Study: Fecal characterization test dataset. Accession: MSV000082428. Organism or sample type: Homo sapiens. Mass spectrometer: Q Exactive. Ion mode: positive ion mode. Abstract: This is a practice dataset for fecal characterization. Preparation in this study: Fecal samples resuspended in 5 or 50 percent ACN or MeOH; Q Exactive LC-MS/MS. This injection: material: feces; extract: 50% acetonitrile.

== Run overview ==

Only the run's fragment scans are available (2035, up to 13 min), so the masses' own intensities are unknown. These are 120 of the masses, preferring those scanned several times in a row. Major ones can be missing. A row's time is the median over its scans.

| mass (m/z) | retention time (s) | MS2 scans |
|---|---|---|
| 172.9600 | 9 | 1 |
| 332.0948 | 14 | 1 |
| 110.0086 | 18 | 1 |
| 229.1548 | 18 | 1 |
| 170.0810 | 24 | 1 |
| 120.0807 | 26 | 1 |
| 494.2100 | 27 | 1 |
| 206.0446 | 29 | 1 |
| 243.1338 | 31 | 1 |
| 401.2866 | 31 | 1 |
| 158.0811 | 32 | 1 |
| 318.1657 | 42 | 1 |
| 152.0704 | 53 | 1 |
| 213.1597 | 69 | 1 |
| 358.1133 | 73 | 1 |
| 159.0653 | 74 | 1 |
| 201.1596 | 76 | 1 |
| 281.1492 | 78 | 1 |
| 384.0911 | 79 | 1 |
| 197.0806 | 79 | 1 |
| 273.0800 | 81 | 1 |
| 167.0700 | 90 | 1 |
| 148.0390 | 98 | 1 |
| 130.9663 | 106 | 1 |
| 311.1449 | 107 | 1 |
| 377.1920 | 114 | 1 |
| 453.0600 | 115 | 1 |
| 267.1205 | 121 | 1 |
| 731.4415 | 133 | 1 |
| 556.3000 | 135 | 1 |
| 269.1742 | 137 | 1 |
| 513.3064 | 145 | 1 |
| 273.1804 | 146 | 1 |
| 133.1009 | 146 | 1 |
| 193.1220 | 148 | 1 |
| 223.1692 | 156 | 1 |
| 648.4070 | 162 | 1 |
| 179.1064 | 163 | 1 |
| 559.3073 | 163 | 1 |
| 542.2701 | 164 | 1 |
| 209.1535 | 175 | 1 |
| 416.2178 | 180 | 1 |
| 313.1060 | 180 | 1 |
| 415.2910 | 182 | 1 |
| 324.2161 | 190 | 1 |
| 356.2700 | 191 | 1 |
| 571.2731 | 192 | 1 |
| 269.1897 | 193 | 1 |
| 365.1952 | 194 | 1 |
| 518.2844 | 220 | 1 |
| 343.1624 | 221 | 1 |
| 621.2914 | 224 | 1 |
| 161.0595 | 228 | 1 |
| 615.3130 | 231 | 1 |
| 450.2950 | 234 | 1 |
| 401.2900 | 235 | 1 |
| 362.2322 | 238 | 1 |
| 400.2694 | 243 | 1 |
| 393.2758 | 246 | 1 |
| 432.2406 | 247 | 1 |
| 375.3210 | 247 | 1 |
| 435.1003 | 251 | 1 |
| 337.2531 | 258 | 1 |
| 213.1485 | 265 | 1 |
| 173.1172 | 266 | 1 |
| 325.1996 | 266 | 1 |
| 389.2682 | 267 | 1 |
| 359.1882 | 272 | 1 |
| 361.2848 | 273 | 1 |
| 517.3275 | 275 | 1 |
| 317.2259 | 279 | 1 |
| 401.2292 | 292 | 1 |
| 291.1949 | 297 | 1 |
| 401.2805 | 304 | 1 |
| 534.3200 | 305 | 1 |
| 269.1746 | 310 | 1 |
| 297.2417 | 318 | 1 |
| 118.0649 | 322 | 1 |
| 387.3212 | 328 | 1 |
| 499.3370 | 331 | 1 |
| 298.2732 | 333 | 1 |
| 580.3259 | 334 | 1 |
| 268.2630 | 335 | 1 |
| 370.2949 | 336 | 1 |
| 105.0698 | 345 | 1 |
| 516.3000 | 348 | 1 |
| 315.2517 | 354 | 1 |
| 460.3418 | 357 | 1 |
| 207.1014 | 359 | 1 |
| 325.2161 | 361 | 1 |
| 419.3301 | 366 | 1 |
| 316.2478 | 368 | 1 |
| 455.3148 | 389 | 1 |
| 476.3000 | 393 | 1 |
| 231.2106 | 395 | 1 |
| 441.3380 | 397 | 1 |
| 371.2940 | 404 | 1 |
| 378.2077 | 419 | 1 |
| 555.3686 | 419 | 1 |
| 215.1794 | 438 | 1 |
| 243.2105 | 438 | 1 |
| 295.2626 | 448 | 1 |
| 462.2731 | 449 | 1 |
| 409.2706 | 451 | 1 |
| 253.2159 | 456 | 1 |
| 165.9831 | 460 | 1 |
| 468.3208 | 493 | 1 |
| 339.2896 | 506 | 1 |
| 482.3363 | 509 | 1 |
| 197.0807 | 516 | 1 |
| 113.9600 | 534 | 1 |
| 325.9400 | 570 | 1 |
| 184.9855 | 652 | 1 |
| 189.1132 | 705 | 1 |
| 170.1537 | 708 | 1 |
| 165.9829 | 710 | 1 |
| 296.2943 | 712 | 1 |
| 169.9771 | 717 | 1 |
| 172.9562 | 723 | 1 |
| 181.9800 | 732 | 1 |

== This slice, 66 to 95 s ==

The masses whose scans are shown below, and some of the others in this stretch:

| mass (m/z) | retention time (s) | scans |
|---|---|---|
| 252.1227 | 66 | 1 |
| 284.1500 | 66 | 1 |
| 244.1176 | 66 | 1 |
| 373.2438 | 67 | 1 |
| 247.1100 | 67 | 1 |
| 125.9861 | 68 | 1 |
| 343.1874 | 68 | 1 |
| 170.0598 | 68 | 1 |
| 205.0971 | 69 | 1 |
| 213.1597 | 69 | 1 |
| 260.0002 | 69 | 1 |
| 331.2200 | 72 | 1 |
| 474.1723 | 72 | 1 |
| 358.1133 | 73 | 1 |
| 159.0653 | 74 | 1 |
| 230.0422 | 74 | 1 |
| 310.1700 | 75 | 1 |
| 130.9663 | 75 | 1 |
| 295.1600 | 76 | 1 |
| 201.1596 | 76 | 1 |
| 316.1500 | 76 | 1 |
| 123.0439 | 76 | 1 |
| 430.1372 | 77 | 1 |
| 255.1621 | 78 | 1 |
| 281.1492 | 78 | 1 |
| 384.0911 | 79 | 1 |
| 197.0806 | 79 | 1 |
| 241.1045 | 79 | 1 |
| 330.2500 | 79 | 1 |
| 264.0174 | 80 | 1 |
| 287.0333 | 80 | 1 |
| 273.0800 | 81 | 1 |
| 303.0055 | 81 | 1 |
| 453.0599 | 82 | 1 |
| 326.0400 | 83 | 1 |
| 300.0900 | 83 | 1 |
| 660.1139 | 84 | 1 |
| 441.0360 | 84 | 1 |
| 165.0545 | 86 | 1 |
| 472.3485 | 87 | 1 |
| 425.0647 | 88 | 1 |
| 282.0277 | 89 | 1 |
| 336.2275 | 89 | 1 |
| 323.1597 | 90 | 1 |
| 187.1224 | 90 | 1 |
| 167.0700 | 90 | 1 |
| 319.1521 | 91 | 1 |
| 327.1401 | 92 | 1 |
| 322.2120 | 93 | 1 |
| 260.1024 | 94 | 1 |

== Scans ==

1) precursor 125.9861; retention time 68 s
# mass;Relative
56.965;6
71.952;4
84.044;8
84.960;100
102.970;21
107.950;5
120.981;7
Likely calcium adduct ion: CaC3H4NO2+.

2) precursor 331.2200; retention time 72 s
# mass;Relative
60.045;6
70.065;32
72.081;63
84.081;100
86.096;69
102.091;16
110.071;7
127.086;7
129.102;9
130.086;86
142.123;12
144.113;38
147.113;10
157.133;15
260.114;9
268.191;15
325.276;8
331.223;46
Fragments with one fitting formula: 147.113 C6H15N2O2+, 144.113 C6H14N3O+, 130.086 C6H12NO2+, 127.086 C6H11N2O+, 110.071 C5H8N3+, 102.091 C5H12NO+, 86.096 C5H12N+, 84.081 C5H10N+, 72.081 C4H10N+, 70.065 C4H8N+, 60.045 C2H6NO+. Possible markers: 86.096 (leucine or isoleucine immonium), 84.081 (lysine or pipecolate immonium), 70.065 (proline immonium). No formula scored well. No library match.

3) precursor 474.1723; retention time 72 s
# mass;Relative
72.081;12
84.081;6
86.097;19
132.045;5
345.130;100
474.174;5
[M+H]+ of C20H23N7O7; best candidate, uncertain: Folinic acid, Nc1nc(=O)c2c([nH]1)NCC(CNc1ccc(C(=O)NC(CCC(=O)O)C(=O)O)cc1)N2C=O.
Annotated peaks: m/z 72.081 C4H10N+; m/z 84.081 C5H10N+; m/z 86.097 C5H12N+; m/z 132.045 C8H6NO+; m/z 345.130 C15H17N6O4+ loss of C5H7NO3; m/z 474.174 C20H24N7O7+ precursor
Candidates for C20H23N7O7 [M+H]+, with the chance of each: Folinic acid, Nc1nc(=O)c2c([nH]1)NCC(CNc1ccc(C(=O)NC(CCC(=O)O)C(=O)O)cc1)N2C=O 58%; CN1C(=O)c2nc(N)nc(=O)n2CC1CNc1ccc(C(=O)NC(CCC(=O)O)C(=O)O)cc1 9%; Nc1nc(O)c2c(n1)NC(CNc1ccc(C(=O)NC(CCC(=O)O)C(=O)O)cc1)CN2C=O 8%; 10-Formyltetrahydrofolate, Nc1nc2c(c(=O)[nH]1)NC(CN(C=O)c1ccc(C(=O)NC(CCC(=O)O)C(=O)O)cc1)CN2 7%; not listed 18%

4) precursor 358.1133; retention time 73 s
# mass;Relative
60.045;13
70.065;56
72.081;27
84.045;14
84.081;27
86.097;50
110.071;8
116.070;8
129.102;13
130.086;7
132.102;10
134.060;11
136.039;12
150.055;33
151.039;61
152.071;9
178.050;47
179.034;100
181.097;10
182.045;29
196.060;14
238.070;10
Composition C15H20NO9+; not identified further. Likely class: Carboxylic acids and derivatives.
Annotated peaks: m/z 60.045 C2H6NO+; m/z 70.065 C4H8N+; m/z 72.081 C4H10N+; m/z 84.045 C4H6NO+; m/z 84.081 C5H10N+; m/z 86.097 C5H12N+; m/z 116.070 C5H10NO2+; m/z 130.086 C6H12NO2+; m/z 132.102 C6H14NO2+; m/z 134.060 C8H8NO+; m/z 136.039 C7H6NO2+; m/z 150.055 C8H8NO2+; m/z 151.039 C8H7O3+; m/z 152.071 C8H10NO2+; m/z 178.050 C9H8NO3+ loss of C6H12O6; m/z 179.034 C9H7O4+ loss of C6H13NO5; m/z 182.045 C8H8NO4+ loss of C7H12O5; m/z 196.060 C9H10NO4+ loss of C6H10O5; m/z 238.070 C11H12NO5+ loss of C4H8O4

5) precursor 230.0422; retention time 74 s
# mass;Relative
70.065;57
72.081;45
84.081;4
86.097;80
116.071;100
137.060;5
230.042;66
Composition C10H9NNaO4+; not identified further. Another ion of the same compound would help confirm this. Much of the strong signal is not assigned to this ion.

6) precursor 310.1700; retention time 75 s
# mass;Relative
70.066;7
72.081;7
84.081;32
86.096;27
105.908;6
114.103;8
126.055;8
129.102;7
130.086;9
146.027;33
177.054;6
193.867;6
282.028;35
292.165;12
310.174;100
Fragments with one fitting formula: 130.086 C6H12NO2+, 129.102 C6H13N2O+, 114.103 C5H12N3+, 86.096 C5H12N+, 84.081 C5H10N+, 72.081 C4H10N+, 70.066 C4H8N+. Possible markers: 86.096 (leucine or isoleucine immonium), 84.081 (lysine or pipecolate immonium), 70.066 (proline immonium). No formula scored well. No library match.

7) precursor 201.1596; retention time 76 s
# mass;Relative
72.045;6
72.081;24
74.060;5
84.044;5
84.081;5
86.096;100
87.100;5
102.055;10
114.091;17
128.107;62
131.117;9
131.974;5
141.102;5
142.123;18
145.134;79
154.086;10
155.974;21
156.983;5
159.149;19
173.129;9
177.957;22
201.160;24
Ion C10H21N2O2+, likely [M+H]+ of C10H20N2O2; structure open.
Annotated peaks: m/z 72.045 C3H6NO+ loss of C7H15NO; m/z 72.081 C4H10N+ loss of C6H11NO2; m/z 74.060 C3H8NO+ loss of C7H13NO; m/z 84.044 C4H6NO+ loss of C6H15NO; m/z 84.081 C5H10N+ loss of C5H11NO2; m/z 86.096 C5H12N+ loss of C5H9NO2; m/z 102.055 C4H8NO2+ loss of C6H13N; m/z 114.091 C6H12NO+ loss of C4H9NO; m/z 128.107 C7H14NO+ loss of C3H7NO; m/z 131.117 C6H15N2O+ loss of C4H6O; m/z 141.102 C7H13N2O+ loss of C3H8O; m/z 142.123 C8H16NO+ loss of C2H5NO; m/z 145.134 C7H17N2O+ loss of C3H4O; m/z 159.149 C8H19N2O+ loss of C2H2O; m/z 173.129 C8H17N2O2+ loss of C2H4; m/z 201.160 C10H21N2O2+ precursor
Candidates for C10H20N2O2 [M+H]+, with the chance of each: CCC(=O)NCCCCCNC(C)=O (in silico) 11%; not listed 89%

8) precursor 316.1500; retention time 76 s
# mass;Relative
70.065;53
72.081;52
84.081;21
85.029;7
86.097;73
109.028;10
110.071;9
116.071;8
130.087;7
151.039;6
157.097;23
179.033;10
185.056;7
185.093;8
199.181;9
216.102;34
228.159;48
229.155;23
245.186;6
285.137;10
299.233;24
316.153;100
Fragments with one fitting formula: 157.097 C7H13N2O2+, 130.087 C6H12NO2+, 116.071 C5H10NO2+, 110.071 C5H8N3+, 109.028 C6H5O2+, 86.097 C5H12N+, 85.029 C4H5O2+, 84.081 C5H10N+, 72.081 C4H10N+, 70.065 C4H8N+. Possible markers: 86.097 (leucine or isoleucine immonium), 84.081 (lysine or pipecolate immonium), 70.065 (proline immonium). Tentative formulas, best first: C13H22N3O6+ 0.39. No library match.

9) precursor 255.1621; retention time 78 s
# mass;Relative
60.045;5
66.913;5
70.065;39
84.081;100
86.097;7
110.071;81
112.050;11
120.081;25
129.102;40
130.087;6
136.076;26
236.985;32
Fragments with one fitting formula: 120.081 C8H10N+, 110.071 C5H8N3+, 86.097 C5H12N+, 84.081 C5H10N+, 70.065 C4H8N+. Possible markers: 120.081 (phenylalanine immonium), 110.071 (histidine immonium), 84.081 (lysine or pipecolate immonium). No formula scored well. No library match.

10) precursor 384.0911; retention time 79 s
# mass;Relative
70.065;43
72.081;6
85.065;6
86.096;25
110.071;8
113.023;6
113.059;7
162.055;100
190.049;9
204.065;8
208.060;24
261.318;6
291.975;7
Ion C16H18NO10+, likely [M+H]+ of C16H17NO10; structure open.
Annotated peaks: m/z 70.065 C4H8N+; m/z 72.081 C4H10N+; m/z 85.065 C5H9O+; m/z 86.096 C5H12N+; m/z 113.023 C5H5O3+; m/z 113.059 C6H9O2+; m/z 162.055 C9H8NO2+; m/z 190.049 C10H8NO3+ loss of C6H10O7; m/z 204.065 C11H10NO3+ loss of C5H8O7; m/z 208.060 C10H10NO4+ loss of C6H8O6

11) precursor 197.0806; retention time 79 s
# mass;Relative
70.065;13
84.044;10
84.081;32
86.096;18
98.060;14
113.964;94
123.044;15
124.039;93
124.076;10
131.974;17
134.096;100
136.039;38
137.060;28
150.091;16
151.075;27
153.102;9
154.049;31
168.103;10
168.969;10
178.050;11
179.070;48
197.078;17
Precursor loses H2O to 179.070, CH2O2 to 151.075, C2H4O2 to 137.060. Fragments with one fitting formula: 134.096 C9H12N+, 124.076 C7H10NO+, 124.039 C6H6NO2+, 123.044 C7H7O2+. No formula scored well. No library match.

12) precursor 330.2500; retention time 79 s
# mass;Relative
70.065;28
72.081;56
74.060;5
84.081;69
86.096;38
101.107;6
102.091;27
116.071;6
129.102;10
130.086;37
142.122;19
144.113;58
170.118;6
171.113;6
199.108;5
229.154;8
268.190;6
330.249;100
Ion formula probably C15H32N5O3+.
Annotated peaks: m/z 70.065 C4H8N+; m/z 72.081 C4H10N+; m/z 74.060 C3H8NO+; m/z 84.081 C5H10N+; m/z 86.096 C5H12N+; m/z 101.107 C5H13N2+; m/z 102.091 C5H12NO+; m/z 116.071 C5H10NO2+; m/z 129.102 C6H13N2O+; m/z 130.086 C6H12NO2+; m/z 142.122 C8H16NO+ loss of C7H16N4O2; m/z 144.113 C6H14N3O+ loss of C9H18N2O2; m/z 170.118 C9H16NO2+ loss of C6H16N4O; m/z 171.113 C8H15N2O2+ loss of C7H17N3O; m/z 199.108 C9H15N2O3+ loss of C6H17N3; m/z 229.154 C11H21N2O3+ loss of C4H11N3; m/z 330.249 C15H32N5O3+ precursor

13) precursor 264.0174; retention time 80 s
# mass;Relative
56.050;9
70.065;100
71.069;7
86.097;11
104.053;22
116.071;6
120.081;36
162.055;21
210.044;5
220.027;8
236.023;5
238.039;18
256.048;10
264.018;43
Fragments with one fitting formula: 70.065 C4H8N+, 56.050 C3H6N+. Possible markers: 70.065 (proline immonium). Tentative formulas, best first: C8H10NO7S+ 0.27. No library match.

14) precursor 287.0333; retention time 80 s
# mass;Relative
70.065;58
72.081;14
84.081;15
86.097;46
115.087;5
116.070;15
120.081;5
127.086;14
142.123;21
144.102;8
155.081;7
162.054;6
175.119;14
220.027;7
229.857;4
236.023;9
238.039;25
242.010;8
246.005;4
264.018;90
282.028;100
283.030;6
Fragments with one fitting formula: 86.097 C5H12N+, 84.081 C5H10N+, 72.081 C4H10N+, 70.065 C4H8N+. Possible markers: 86.097 (leucine or isoleucine immonium), 84.081 (lysine or pipecolate immonium), 70.065 (proline immonium). No formula scored well. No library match.

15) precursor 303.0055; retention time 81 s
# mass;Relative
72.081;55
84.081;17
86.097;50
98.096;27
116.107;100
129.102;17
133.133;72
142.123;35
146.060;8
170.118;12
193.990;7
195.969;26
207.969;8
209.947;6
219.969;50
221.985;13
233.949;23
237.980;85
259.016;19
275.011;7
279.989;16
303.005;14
Precursor loses CO2 to 259.016. Fragments with one fitting formula: 98.096 C6H12N+, 86.097 C5H12N+, 84.081 C5H10N+, 72.081 C4H10N+. Possible markers: 86.097 (leucine or isoleucine immonium), 84.081 (lysine or pipecolate immonium). No formula scored well. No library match.

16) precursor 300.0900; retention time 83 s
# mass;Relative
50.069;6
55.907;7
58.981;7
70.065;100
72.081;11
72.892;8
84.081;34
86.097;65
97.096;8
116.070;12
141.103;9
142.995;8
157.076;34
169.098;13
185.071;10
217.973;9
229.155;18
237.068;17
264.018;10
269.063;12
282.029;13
Fragments with one fitting formula: 157.076 C10H9N2+, 116.070 C5H10NO2+, 86.097 C5H12N+, 84.081 C5H10N+, 72.081 C4H10N+, 70.065 C4H8N+. Possible markers: 86.097 (leucine or isoleucine immonium), 84.081 (lysine or pipecolate immonium), 70.065 (proline immonium). No formula scored well. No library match.

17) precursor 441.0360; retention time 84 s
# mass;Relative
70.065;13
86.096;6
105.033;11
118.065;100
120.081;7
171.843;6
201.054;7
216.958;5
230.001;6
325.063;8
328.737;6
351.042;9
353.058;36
Fragments with one fitting formula: 120.081 C8H10N+, 118.065 C8H8N+, 86.096 C5H12N+, 70.065 C4H8N+. No formula scored well. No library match.

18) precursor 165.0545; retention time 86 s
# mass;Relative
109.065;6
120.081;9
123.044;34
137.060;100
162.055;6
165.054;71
Composition C9H9O3+; not identified further.
Annotated peaks: m/z 109.065 C7H9O+ loss of C2O2; m/z 123.044 C7H7O2+ loss of C2H2O; m/z 137.060 C8H9O2+ loss of CO; m/z 165.054 C9H9O3+ precursor

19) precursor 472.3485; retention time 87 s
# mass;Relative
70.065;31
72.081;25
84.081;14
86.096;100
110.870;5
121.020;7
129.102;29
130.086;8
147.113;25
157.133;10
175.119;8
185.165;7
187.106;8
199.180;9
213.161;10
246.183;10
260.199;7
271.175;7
Ion C23H46N5O5+, likely [M+H]+ of C23H45N5O5; structure open.
Annotated peaks: m/z 70.065 C4H8N+; m/z 72.081 C4H10N+; m/z 84.081 C5H10N+; m/z 86.096 C5H12N+; m/z 129.102 C6H13N2O+; m/z 130.086 C6H12NO2+; m/z 147.113 C6H15N2O2+; m/z 157.133 C8H17N2O+; m/z 175.119 C6H15N4O2+; m/z 185.165 C10H21N2O+; m/z 199.180 C11H23N2O+

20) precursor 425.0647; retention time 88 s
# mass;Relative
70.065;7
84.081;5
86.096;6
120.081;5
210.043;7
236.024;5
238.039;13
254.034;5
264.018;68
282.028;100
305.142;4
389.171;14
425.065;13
Tentative formulas, best first: C17H17N2O9S+ 0.77. The first would be C17H16N2O9S as [M+H]+. Under C17H17N2O9S+: fragment formulas: 282.028 C8H12NO8S+, 264.018 C8H10NO7S+, 254.034 C7H12NO7S+, 238.039 C7H12NO6S+, 120.081 C8H10N+, 84.081 C5H10N+, 70.065 C4H8N+. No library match.

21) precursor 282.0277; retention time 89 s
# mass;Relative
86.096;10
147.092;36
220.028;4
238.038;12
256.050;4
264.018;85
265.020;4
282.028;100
Reads as metal adduct ion.

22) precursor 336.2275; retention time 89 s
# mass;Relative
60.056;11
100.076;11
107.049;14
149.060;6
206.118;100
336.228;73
Ion C18H30N3O3+, likely [M+H]+ of C18H29N3O3; structure open.
Annotated peaks: m/z 100.076 C5H10NO+; m/z 107.049 C7H7O+; m/z 149.060 C9H9O2+ loss of C9H21N3O; m/z 206.118 C12H16NO2+ loss of C6H14N2O; m/z 336.228 C18H30N3O3+ precursor
Candidates for C18H29N3O3 [M+H]+, with the chance of each: CC(=O)NCCCCNCCCNC(=O)CCc1ccc(O)cc1 (in silico) 22%; not listed 78%

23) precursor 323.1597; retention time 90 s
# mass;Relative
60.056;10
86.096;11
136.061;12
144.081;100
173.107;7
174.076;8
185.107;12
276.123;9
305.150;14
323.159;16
Ion C16H23N2O5+, likely [M+H]+ of C16H22N2O5; structure open.
Annotated peaks: m/z 86.096 C5H12N+; m/z 136.061 C4H10NO4+ loss of C12H13NO; m/z 144.081 C10H10N+ loss of C6H13NO5; m/z 173.107 C11H13N2+ loss of C5H10O5; m/z 174.076 C7H12NO4+ loss of C9H11NO; m/z 185.107 C12H13N2+ loss of C4H10O5; m/z 276.123 C15H18NO4+ loss of CH5NO; m/z 305.150 C16H21N2O4+ loss of H2O; m/z 323.159 C16H23N2O5+ precursor
Candidates for C16H22N2O5 [M+H]+, with the chance of each: OCC1OC(O)C(NCCc2c[nH]c3ccccc23)C(O)C1O (in silico) 7%; NCCc1cn(C2OC(CO)C(O)C(O)C2O)c2ccccc12 6%; OCC1OC(NCCc2c[nH]c3ccccc23)C(O)C(O)C1O (in silico) 3%; not listed 84%

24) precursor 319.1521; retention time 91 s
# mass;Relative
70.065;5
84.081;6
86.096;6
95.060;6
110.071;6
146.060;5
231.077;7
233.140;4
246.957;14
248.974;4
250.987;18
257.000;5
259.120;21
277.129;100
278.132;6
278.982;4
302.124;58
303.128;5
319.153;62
Ion formula probably C14H19N6O3+. This scan alone may not settle the call.
Annotated peaks: m/z 70.065 C4H8N+; m/z 84.081 C5H10N+; m/z 86.096 C5H12N+; m/z 95.060 C5H7N2+; m/z 110.071 C5H8N3+; m/z 146.060 C9H8NO+ loss of C5H11N5O2; m/z 231.077 C12H11N2O3+ loss of C2H8N4; m/z 233.140 C12H17N4O+ loss of C2H2N2O2; m/z 259.120 C13H15N4O2+ loss of CH4N2O; m/z 277.129 C13H17N4O3+ loss of CH2N2; m/z 302.124 C14H16N5O3+ loss of NH3; m/z 319.153 C14H19N6O3+ precursor

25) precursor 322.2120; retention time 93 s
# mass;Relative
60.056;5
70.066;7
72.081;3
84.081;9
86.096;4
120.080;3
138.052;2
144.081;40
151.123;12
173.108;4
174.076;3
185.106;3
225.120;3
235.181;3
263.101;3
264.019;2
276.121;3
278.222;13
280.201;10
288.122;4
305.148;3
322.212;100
Ion formula probably C17H28N3O3+.
Annotated peaks: m/z 70.066 C4H8N+; m/z 72.081 C4H10N+; m/z 84.081 C5H10N+; m/z 86.096 C5H12N+; m/z 120.080 C8H10N+; m/z 144.081 C10H10N+ loss of C7H18N2O3; m/z 151.123 C9H15N2+ loss of C8H13NO3; m/z 173.108 C11H13N2+ loss of C6H15NO3; m/z 235.181 C14H23N2O+ loss of C3H5NO2; m/z 278.222 C16H28N3O+ loss of CO2; m/z 322.212 C17H28N3O3+ precursor

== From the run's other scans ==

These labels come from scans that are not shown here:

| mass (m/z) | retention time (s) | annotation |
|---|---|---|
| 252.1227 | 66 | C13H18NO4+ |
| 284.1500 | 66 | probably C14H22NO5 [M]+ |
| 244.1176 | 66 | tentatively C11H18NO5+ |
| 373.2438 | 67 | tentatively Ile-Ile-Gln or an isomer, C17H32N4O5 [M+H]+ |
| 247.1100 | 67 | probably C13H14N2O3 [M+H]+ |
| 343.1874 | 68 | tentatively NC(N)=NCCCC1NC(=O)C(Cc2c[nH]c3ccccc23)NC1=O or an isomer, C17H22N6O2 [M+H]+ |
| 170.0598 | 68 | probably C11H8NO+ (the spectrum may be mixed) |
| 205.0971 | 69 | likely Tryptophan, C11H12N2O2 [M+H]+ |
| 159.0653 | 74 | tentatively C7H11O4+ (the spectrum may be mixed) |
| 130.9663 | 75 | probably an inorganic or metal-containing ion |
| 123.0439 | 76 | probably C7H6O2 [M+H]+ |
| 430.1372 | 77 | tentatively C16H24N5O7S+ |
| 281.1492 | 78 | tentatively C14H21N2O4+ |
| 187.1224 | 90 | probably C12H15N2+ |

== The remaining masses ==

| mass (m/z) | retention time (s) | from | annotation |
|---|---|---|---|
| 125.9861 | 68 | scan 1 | probably a calcium adduct ion |
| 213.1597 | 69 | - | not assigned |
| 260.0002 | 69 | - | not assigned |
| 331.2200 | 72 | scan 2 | not assigned |
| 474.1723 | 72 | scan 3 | tentatively Folinic acid, C20H23N7O7 [M+H]+ |
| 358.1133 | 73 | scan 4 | C15H20NO9+ |
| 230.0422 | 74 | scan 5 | probably C10H9NNaO4+ (the spectrum may be mixed) |
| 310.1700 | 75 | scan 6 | not assigned |
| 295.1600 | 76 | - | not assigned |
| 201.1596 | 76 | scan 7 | probably C10H20N2O2 [M+H]+ |
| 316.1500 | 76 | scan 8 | not assigned |
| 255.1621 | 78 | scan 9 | not assigned |
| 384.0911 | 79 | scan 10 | probably C16H17NO10 [M+H]+ |
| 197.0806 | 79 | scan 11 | not assigned |
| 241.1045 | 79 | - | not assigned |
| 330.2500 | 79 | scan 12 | tentatively C15H32N5O3+ |
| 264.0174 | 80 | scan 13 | not assigned |
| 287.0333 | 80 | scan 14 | not assigned |
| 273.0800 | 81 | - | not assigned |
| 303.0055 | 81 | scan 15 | not assigned |
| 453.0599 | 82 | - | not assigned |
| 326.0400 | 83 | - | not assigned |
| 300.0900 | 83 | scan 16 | not assigned |
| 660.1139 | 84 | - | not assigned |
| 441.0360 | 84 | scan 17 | not assigned |
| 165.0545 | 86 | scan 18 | C9H9O3+ |
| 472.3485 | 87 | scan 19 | probably C23H45N5O5 [M+H]+ |
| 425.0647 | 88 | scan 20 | not assigned |
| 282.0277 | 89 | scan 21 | probably a metal adduct ion |
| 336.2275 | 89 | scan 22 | probably C18H29N3O3 [M+H]+ |
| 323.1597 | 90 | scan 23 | probably C16H22N2O5 [M+H]+ |
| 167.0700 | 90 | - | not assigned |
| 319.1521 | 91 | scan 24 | tentatively C14H19N6O3+ |
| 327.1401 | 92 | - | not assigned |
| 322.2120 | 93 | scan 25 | tentatively C17H28N3O3+ |
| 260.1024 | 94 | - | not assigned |